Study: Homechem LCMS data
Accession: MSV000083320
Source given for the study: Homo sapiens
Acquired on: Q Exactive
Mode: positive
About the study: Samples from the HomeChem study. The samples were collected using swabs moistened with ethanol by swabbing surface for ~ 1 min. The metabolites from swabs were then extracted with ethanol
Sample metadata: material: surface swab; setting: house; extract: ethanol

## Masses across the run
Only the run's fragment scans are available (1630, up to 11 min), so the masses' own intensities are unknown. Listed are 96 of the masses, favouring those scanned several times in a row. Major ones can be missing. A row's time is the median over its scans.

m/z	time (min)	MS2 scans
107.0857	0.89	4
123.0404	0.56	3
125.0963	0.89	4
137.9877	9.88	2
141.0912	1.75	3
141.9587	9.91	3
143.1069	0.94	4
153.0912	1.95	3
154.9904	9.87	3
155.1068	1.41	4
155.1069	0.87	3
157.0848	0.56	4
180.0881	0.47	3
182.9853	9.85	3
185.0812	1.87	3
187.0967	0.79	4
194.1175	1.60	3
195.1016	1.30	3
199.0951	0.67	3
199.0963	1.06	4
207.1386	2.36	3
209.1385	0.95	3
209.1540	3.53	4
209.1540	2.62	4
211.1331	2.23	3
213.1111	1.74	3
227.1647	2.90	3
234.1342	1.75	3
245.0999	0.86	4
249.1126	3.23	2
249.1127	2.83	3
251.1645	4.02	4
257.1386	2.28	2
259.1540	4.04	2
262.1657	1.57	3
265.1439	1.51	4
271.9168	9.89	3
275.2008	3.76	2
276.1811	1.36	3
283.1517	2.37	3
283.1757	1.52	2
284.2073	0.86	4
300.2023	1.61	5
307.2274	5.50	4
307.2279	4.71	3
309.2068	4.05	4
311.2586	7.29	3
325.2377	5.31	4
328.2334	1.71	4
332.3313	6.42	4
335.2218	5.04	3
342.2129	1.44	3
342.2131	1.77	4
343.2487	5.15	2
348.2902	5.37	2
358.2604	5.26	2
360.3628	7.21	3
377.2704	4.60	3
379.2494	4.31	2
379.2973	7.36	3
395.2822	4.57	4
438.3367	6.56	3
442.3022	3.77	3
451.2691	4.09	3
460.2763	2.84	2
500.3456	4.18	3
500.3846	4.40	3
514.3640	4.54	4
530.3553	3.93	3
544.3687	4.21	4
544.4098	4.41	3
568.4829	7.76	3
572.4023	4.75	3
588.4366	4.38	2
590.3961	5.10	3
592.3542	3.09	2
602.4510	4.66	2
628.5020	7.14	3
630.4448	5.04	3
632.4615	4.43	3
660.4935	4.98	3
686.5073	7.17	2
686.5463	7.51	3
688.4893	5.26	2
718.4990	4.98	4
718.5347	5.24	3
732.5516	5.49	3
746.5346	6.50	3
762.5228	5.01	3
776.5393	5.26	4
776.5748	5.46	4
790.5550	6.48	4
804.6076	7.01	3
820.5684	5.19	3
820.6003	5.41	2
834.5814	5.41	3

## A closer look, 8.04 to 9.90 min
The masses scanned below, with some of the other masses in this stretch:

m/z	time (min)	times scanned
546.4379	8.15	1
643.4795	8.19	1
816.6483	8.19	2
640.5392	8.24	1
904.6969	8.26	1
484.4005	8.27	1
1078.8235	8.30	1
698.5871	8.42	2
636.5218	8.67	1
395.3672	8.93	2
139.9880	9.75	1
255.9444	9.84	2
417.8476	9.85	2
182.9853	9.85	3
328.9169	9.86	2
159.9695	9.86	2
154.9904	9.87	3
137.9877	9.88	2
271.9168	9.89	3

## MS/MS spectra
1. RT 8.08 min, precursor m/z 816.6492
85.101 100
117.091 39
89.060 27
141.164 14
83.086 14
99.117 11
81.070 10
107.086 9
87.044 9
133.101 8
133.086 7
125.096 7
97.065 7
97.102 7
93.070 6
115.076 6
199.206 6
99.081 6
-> Small ions: 141.164 C10H21+, 125.096 C8H13O+, 117.091 C6H13O2+, 115.076 C6H11O2+, 107.086 C8H11+, 99.117 C7H15+, 99.081 C6H11O+, 97.102 C7H13+, 97.065 C6H9O+, 93.070 C7H9+, 89.060 C4H9O2+, 87.044 C4H7O2+, 85.101 C6H13+, 83.086 C6H11+, 81.070 C6H9+.

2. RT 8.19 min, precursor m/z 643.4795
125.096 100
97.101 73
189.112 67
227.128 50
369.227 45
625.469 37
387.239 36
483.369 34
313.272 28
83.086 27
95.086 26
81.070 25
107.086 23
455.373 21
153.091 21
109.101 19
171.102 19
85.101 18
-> Likely formula C36H66O9 ([M+H]+, ion C36H67O9+). (p = 0.97).
Peak assignments: 625.469 C36H65O8+; 483.369 C28H51O6+; 455.373 C27H51O5+; 387.239 C20H35O7+; 369.227 C20H33O6+; 227.128 C12H19O4+; 189.112 C9H17O4+; 171.102 C9H15O3+; 153.091 C9H13O2+; 125.096 C8H13O+; 109.101 C8H13+; 107.086 C8H11+; 97.101 C7H13+; 95.086 C7H11+; 85.101 C6H13+; 83.086 C6H11+; 81.070 C6H9+

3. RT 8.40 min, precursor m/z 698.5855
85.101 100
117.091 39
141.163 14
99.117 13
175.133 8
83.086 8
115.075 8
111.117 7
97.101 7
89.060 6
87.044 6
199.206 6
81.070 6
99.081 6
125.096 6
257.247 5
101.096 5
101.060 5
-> Formula candidates: C41H81NO5P+, score 0.34. Small ions: 125.096 C8H13O+, 117.091 C6H13O2+, 115.075 C6H11O2+, 111.117 C8H15+, 101.096 C6H13O+, 101.060 C5H9O2+, 99.117 C7H15+, 99.081 C6H11O+, 97.101 C7H13+, 89.060 C4H9O2+, 87.044 C4H7O2+, 85.101 C6H13+, 83.086 C6H11+, 81.070 C6H9+.

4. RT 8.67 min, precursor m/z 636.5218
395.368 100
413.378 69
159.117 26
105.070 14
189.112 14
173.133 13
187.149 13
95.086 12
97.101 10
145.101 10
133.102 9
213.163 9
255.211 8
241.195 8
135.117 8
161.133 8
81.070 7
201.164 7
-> Tentative composition C38H70NO6+. (p = 0.81).
Peak assignments: 413.378 C29H49O+; 255.211 C19H27+; 241.195 C18H25+; 213.163 C16H21+; 201.164 C15H21+; 189.112 C9H17O4+; 187.149 C14H19+; 173.133 C13H17+; 161.133 C12H17+; 159.117 C12H15+; 145.101 C11H13+; 135.117 C10H15+; 105.070 C8H9+; 97.101 C7H13+; 95.086 C7H11+; 81.070 C6H9+

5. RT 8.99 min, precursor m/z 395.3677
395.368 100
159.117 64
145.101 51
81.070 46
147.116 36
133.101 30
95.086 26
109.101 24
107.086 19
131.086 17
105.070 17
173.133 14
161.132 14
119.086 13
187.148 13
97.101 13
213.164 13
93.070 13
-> Likely formula C29H50O2 ([M+H-2H2O]+, ion C29H47+). (p = 0.84).
Peak assignments: 395.368 C29H47+ precursor; 213.164 C16H21+; 187.148 C14H19+; 173.133 C13H17+; 161.132 C12H17+; 159.117 C12H15+; 147.116 C11H15+; 145.101 C11H13+; 131.086 C10H11+; 119.086 C9H11+; 109.101 C8H13+; 107.086 C8H11+; 105.070 C8H9+; 97.101 C7H13+; 95.086 C7H11+; 93.070 C7H9+; 81.070 C6H9+

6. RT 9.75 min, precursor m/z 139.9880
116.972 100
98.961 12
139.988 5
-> Reads as inorganic or metal-containing ion. A better scan would help confirm this. (p = 0.78)

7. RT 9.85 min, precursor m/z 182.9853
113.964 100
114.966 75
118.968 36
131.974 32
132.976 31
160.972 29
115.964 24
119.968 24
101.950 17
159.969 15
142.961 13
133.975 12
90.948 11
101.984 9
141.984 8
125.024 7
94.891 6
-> Reads as inorganic or metal-containing ion. (p = 0.65)

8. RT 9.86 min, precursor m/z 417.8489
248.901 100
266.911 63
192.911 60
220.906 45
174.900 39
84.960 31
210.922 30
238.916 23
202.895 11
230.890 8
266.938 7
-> Reads as inorganic or metal-containing ion. (p = 0.80)

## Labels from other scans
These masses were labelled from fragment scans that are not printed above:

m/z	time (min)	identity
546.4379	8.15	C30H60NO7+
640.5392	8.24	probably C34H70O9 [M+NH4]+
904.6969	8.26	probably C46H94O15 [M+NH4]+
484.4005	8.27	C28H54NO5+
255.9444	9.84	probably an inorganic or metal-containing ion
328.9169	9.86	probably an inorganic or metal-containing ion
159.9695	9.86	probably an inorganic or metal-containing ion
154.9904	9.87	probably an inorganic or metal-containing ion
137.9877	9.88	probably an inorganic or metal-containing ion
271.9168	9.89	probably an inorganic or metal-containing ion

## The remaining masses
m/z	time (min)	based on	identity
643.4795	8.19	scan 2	probably C36H66O9 [M+H]+
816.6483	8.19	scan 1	unassigned
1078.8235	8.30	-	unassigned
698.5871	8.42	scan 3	unassigned
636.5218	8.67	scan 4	tentatively C38H70NO6+
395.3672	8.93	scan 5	probably C29H50O2 [M+H-2H2O]+
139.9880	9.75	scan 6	probably an inorganic or metal-containing ion
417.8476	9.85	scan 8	probably an inorganic or metal-containing ion
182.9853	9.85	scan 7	probably an inorganic or metal-containing ion